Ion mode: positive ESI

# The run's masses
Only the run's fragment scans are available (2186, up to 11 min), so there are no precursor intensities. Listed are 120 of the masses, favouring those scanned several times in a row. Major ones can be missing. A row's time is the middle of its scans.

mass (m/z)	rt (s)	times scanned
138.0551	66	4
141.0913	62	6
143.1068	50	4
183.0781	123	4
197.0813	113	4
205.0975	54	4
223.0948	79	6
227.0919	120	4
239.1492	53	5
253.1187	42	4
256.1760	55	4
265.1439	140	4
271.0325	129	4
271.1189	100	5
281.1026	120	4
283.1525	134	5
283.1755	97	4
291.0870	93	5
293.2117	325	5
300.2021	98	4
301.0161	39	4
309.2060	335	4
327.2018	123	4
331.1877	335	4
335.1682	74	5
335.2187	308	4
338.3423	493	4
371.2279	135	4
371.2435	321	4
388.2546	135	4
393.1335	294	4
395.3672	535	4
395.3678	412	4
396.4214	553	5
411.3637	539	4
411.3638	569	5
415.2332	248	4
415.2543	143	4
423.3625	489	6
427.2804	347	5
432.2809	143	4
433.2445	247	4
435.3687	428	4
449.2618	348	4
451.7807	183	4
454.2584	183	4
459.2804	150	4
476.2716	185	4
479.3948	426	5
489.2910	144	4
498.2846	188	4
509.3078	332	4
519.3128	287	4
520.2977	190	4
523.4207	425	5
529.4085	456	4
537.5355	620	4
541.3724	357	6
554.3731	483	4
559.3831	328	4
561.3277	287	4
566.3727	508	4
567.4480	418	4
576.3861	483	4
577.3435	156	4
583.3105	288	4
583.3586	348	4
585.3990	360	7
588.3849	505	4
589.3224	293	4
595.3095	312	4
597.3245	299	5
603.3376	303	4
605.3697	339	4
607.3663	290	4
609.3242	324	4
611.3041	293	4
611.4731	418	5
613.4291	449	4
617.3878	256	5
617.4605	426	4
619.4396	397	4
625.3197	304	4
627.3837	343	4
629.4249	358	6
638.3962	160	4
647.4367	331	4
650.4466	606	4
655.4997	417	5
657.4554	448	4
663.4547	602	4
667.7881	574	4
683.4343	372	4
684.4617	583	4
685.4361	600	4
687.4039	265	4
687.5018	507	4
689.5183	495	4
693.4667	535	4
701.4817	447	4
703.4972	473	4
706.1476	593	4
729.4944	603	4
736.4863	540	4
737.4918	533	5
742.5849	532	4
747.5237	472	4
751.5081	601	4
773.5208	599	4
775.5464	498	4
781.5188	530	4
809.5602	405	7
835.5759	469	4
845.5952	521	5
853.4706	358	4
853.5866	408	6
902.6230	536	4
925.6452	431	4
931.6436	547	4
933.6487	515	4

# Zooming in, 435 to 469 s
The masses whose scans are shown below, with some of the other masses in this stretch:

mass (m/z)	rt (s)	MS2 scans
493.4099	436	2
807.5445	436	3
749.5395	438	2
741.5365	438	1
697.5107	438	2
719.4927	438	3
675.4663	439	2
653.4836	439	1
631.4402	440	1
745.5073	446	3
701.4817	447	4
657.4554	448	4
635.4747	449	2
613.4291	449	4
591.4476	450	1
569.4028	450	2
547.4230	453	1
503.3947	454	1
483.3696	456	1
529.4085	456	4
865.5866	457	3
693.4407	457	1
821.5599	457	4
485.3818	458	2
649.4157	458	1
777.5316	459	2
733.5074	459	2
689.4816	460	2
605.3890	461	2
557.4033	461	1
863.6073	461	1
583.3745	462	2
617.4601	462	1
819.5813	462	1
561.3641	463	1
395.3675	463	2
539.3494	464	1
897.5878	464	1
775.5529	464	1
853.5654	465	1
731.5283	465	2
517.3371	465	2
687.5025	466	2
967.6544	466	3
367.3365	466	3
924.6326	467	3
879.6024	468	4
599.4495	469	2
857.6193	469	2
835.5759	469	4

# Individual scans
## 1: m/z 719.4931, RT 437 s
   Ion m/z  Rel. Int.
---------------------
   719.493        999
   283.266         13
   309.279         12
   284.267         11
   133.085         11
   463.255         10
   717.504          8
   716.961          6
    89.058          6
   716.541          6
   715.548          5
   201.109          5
Tentative composition C36H72NaO12+. This scan alone may not settle the call.

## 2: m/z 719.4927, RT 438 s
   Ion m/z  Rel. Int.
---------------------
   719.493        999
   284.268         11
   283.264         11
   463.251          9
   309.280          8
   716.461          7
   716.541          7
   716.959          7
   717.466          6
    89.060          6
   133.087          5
Assigned ions: 463.251 C20H40NaO10+, 309.280 C20H37O2+, 283.264 C18H35O2+. Tentative composition C36H72NaO12+. (p = 0.58)

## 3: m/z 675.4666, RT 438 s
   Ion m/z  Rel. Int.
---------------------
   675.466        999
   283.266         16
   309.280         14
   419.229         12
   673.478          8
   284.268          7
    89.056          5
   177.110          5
Tentative composition C34H68NaO11+. This scan alone may not settle the call.

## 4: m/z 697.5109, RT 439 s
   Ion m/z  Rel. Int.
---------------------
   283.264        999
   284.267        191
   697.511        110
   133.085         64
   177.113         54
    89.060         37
Tentatively CCCCCCCCCCCCCCCC(=O)OCCOCCOCCOCCOCCOCCOCCOCCOCCOCCO or a related isomer (C36H72O12, [M+H]+). (p = 0.63) Class: Fatty Acyls.

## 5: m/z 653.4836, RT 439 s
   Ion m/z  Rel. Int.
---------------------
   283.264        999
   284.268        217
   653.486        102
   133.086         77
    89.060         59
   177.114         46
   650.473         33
Assigned product ions: 283.264 C18H35O2+, 89.060 C4H9O2+. Tentatively CCCCCCCCCCCCCCCC(=O)OCCOCCOCCOCCOCCOCCOCCOCCOCCO or a related isomer (C34H68O11, [M+H]+). (p = 0.64)

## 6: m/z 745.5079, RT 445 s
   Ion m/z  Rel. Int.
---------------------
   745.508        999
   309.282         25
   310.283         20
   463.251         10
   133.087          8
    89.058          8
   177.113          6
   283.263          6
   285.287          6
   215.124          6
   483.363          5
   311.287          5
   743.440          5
Tentative composition C38H74NaO12+. This scan alone may not settle the call.

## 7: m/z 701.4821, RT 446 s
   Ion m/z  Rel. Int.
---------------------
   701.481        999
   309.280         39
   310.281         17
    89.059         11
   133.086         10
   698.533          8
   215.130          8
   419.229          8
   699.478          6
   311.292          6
Tentatively CCCCCCCCC=CCCCCCCCC(=O)OCCOCCOCCOCCOCCOCCOCCOCCOCCO or a related isomer (C36H70O11, [M+Na]+). (p = 0.54)

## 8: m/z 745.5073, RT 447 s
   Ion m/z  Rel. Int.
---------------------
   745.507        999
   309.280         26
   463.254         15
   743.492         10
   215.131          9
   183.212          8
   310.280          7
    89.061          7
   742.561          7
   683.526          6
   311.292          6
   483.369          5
Tentative composition C38H74NaO12+. (p = 0.63).
Structure candidates for C38H74O12 [M+Na]+, most likely first:
- 0.22 CCCCCCCCC=CCCCCCCCC(=O)OCCOCCOCCOCCOCCOCCOCCOCCOCCOCCO (in silico)
- 0.78 none of these

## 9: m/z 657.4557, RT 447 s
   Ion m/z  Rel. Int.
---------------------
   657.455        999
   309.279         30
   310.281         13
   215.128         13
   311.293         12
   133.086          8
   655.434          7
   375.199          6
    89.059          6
Tentatively CCCCCCCCC=CCCCCCCCC(=O)OCCOCCOCCOCCOCCOCCOCCOCCO or a related isomer (C34H66O10, [M+Na]+). (p = 0.70)

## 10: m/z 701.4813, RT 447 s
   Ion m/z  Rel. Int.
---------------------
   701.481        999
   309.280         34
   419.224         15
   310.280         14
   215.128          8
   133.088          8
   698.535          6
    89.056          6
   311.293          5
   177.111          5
Tentatively CCCCCCCCC=CCCCCCCCC(=O)OCCOCCOCCOCCOCCOCCOCCOCCOCCO or a related isomer (C36H70O11, [M+Na]+). (p = 0.54)

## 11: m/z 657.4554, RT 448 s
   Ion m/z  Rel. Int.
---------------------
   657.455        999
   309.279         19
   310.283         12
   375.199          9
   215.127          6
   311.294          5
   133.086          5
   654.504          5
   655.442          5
Peaks explained: 375.199 C16H32NaO8+, 309.279 C20H37O2+. Tentatively CCCCCCCCC=CCCCCCCCC(=O)OCCOCCOCCOCCOCCOCCOCCOCCO or a related isomer (C34H66O10, [M+Na]+). (p = 0.69)

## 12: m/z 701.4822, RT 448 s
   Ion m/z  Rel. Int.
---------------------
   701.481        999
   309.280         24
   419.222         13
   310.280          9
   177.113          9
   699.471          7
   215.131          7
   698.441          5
Tentatively CCCCCCCCC=CCCCCCCCC(=O)OCCOCCOCCOCCOCCOCCOCCOCCOCCO or a related isomer (C36H70O11, [M+Na]+).

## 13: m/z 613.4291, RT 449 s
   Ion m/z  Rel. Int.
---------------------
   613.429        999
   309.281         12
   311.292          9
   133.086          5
Composition C32H62NaO9+; not identified further. This scan alone may not settle the call.

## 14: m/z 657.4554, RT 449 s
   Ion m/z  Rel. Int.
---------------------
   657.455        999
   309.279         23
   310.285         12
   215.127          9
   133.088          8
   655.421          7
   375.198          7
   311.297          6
Tentative composition C34H66NaO10+. This scan alone may not settle the call.

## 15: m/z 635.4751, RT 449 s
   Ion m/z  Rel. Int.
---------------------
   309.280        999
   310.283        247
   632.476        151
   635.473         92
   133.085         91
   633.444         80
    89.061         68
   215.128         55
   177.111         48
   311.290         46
Appears at about the same time as scan 9, and together they fit one molecule, C34H66O10, as [M+Na]+ there and [M+H]+ here. Fragments: 309.280 C20H37O2+, 215.128 C11H19O4+. Tentatively CCCCCCCCC=CCCCCCCCC(=O)OCCOCCOCCOCCOCCOCCOCCOCCO or a related isomer (C34H66O10, [M+H]+). (p = 0.54)

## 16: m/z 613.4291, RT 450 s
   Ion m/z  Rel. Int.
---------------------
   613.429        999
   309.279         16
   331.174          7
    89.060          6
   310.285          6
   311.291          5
C32H62NaO9+; most likely C32H62O9 as [M+Na]+. No structure assigned. (p = 0.75).
Structure candidates for C32H62O9 [M+Na]+, most likely first:
- 0.19 CCCCCCCCC=CCCCCCCCC(=O)OCCOCCOCCOCCOCCOCCOCCO (in silico)
- 0.81 none of these

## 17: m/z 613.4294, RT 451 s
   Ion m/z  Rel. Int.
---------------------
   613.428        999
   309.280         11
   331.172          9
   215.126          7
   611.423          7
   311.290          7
C32H62NaO9+; most likely C32H62O9 as [M+Na]+. No structure assigned. (p = 0.84). Class: Fatty Acyls. This scan alone may not settle the call.
Structure candidates for C32H62O9 [M+Na]+, most likely first:
- 0.16 CCCCCCCCC=CCCCCCCCC(=O)OCCOCCOCCOCCOCCOCCOCCO (in silico)
- 0.84 none of these

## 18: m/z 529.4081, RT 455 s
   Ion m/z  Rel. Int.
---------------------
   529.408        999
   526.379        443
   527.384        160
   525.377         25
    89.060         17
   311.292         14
Tentative composition C30H57O7+. This ion alone may not settle the call.

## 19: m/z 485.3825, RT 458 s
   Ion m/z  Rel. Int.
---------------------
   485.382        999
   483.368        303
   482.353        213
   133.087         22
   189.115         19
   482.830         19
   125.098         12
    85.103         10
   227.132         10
Tentative composition C26H54NaO6+. This scan alone may not settle the call.

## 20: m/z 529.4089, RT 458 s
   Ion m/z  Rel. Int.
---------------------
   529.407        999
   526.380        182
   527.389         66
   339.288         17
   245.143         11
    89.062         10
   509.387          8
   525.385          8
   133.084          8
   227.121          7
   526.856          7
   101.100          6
Tentative composition C28H58NaO7+. This ion alone may not settle the call.

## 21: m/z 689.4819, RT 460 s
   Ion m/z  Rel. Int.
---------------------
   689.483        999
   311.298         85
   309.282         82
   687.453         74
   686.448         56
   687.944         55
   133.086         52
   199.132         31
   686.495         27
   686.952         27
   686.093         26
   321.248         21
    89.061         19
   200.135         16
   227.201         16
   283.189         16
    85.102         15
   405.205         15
Low-mass fragments fit 85.102 C6H13+.

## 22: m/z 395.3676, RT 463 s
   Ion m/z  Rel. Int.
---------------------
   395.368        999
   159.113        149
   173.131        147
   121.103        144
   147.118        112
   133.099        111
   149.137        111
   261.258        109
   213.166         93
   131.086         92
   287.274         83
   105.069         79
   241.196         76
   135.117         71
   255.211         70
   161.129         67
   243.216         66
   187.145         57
Tentative composition C29H47+.

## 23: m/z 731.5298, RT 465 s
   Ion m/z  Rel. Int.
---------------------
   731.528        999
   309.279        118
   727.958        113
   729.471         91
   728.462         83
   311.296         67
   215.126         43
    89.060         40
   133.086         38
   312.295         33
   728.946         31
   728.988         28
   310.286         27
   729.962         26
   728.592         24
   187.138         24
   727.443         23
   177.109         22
Low-mass fragments fit 89.060 C4H9O2+.

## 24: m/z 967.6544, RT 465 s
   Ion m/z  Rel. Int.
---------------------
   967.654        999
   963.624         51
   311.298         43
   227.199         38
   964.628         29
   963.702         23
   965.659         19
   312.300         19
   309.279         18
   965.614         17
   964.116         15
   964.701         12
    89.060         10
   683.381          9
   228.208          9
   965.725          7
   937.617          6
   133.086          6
Tentative composition C48H96NaO17+. This ion alone may not settle the call.

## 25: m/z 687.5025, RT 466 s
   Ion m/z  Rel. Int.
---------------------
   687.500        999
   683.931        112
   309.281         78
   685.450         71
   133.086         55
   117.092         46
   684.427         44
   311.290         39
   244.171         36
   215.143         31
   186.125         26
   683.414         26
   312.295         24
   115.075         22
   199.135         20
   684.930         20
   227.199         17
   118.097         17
Low-mass fragments fit 117.092 C6H13O2+.

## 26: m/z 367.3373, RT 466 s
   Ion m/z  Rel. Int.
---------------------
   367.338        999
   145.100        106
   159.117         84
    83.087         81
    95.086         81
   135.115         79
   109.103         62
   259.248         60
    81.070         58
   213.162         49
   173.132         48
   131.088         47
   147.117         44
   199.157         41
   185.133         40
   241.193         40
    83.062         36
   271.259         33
Composition C27H43+; not identified further. This scan alone may not settle the call.

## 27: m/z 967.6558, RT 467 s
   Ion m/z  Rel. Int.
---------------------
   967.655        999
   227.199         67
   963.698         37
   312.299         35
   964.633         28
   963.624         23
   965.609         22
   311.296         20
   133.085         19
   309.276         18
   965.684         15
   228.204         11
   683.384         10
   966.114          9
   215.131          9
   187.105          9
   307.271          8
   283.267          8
Tentative composition C48H96NaO17+. This ion alone may not settle the call.

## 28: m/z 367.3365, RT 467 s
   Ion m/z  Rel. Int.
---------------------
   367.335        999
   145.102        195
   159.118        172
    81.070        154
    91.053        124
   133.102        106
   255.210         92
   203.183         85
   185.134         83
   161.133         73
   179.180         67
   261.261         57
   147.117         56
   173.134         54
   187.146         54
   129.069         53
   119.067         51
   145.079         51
Tentatively cholest-5-ene-3beta,24-diol, CC(C)C(O)CCC(C)C1CCC2C3CC=C4CC(O)CCC4(C)C3CCC12C or a related isomer (C27H46O2, [M+H-2H2O]+).

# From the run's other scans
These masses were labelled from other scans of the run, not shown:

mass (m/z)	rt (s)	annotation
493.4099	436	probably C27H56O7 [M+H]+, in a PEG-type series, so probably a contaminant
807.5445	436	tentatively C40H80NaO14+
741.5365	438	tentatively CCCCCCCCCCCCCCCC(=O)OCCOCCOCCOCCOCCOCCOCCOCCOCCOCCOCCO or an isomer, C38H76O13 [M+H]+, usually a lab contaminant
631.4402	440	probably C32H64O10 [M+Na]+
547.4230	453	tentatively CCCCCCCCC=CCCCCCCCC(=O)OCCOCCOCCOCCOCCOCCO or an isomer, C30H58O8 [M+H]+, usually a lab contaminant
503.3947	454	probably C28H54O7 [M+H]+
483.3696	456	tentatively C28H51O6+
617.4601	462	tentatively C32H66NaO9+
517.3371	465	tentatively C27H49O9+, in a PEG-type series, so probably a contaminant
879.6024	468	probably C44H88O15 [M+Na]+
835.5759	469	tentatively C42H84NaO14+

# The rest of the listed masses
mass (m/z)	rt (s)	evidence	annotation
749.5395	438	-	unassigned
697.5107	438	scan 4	tentatively CCCCCCCCCCCCCCCC(=O)OCCOCCOCCOCCOCCOCCOCCOCCOCCOCCO or an isomer, C36H72O12 [M+H]+, usually a lab contaminant
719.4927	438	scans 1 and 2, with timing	probably [M+Na]+ of the molecule that gives 697.5107 (C36H72O12), usually a lab contaminant
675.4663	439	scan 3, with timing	probably [M+Na]+ of the molecule that gives 653.4836 (C34H68O11), usually a lab contaminant
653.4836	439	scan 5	tentatively CCCCCCCCCCCCCCCC(=O)OCCOCCOCCOCCOCCOCCOCCOCCOCCO or an isomer, C34H68O11 [M+H]+, usually a lab contaminant
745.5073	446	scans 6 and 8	tentatively C38H74NaO12+
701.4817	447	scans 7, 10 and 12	tentatively CCCCCCCCC=CCCCCCCCC(=O)OCCOCCOCCOCCOCCOCCOCCOCCOCCO or an isomer, C36H70O11 [M+Na]+, usually a lab contaminant
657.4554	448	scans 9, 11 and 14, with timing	probably [M+Na]+ of the molecule that gives 635.4747 (C34H66O10), usually a lab contaminant
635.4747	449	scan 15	tentatively CCCCCCCCC=CCCCCCCCC(=O)OCCOCCOCCOCCOCCOCCOCCOCCO or an isomer, C34H66O10 [M+H]+, usually a lab contaminant
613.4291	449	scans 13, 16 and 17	probably C32H62O9 [M+Na]+
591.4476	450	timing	probably [M+H]+ of the molecule that gives 613.4291 (C32H62O9)
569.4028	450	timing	probably [M+Na]+ of the molecule that gives 547.4230 (tentatively CCCCCCCCC=CCCCCCCCC(=O)OCCOCCOCCOCCOCCOCCO or an isomer), usually a lab contaminant
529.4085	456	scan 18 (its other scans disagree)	tentatively C30H57O7+
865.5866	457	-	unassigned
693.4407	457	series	probably an ethoxylated polymer, in a series 44.026 Da apart in neutral mass
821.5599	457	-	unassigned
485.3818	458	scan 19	tentatively C26H54NaO6+
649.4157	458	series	probably an ethoxylated polymer, in a series 44.026 Da apart in neutral mass
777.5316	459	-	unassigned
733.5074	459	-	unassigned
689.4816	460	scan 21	unassigned
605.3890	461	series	probably an ethoxylated polymer, in a series 44.026 Da apart in neutral mass
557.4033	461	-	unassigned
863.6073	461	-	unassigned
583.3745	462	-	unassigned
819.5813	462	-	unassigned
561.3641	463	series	probably an ethoxylated polymer, in a series 44.026 Da apart in neutral mass
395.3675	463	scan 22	tentatively C29H47+
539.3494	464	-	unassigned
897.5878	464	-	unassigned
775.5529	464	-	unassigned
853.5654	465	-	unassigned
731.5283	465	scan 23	unassigned
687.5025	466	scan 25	unassigned
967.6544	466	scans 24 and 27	tentatively C48H96NaO17+
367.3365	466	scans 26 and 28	tentatively cholest-5-ene-3beta,24-diol or an isomer, C27H46O2 [M+H-2H2O]+
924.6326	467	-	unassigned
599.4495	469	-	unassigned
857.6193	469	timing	probably [M+H]+ of the molecule that gives 879.6024 (C44H88O15)

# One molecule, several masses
- At 438 s, 2 masses probably come from one molecule, tentatively CCCCCCCCCCCCCCCC(=O)OCCOCCOCCOCCOCCOCCOCCOCCOCCOCCO or an isomer (C36H72O12), usually a lab contaminant: 697.5107 [M+H]+ and 719.4927 [M+Na]+.
- At 439 s, 2 masses probably come from one molecule, tentatively CCCCCCCCCCCCCCCC(=O)OCCOCCOCCOCCOCCOCCOCCOCCOCCO or an isomer (C34H68O11), usually a lab contaminant: 653.4836 [M+H]+ and 675.4663 [M+Na]+.
- At 449 s, 2 masses probably come from one molecule, tentatively CCCCCCCCC=CCCCCCCCC(=O)OCCOCCOCCOCCOCCOCCOCCOCCO or an isomer (C34H66O10), usually a lab contaminant: 635.4747 [M+H]+ and 657.4554 [M+Na]+.
- At 449 s, 2 masses probably come from one molecule, C32H62O9: 613.4291 [M+Na]+ and 591.4476 [M+H]+.
- At 453 s, 2 masses probably come from one molecule, tentatively CCCCCCCCC=CCCCCCCCC(=O)OCCOCCOCCOCCOCCOCCO or an isomer (C30H58O8), usually a lab contaminant: 547.4230 [M+H]+ and 569.4028 [M+Na]+.
- At 468 s, 2 masses probably come from one molecule, C44H88O15: 879.6024 [M+Na]+ and 857.6193 [M+H]+.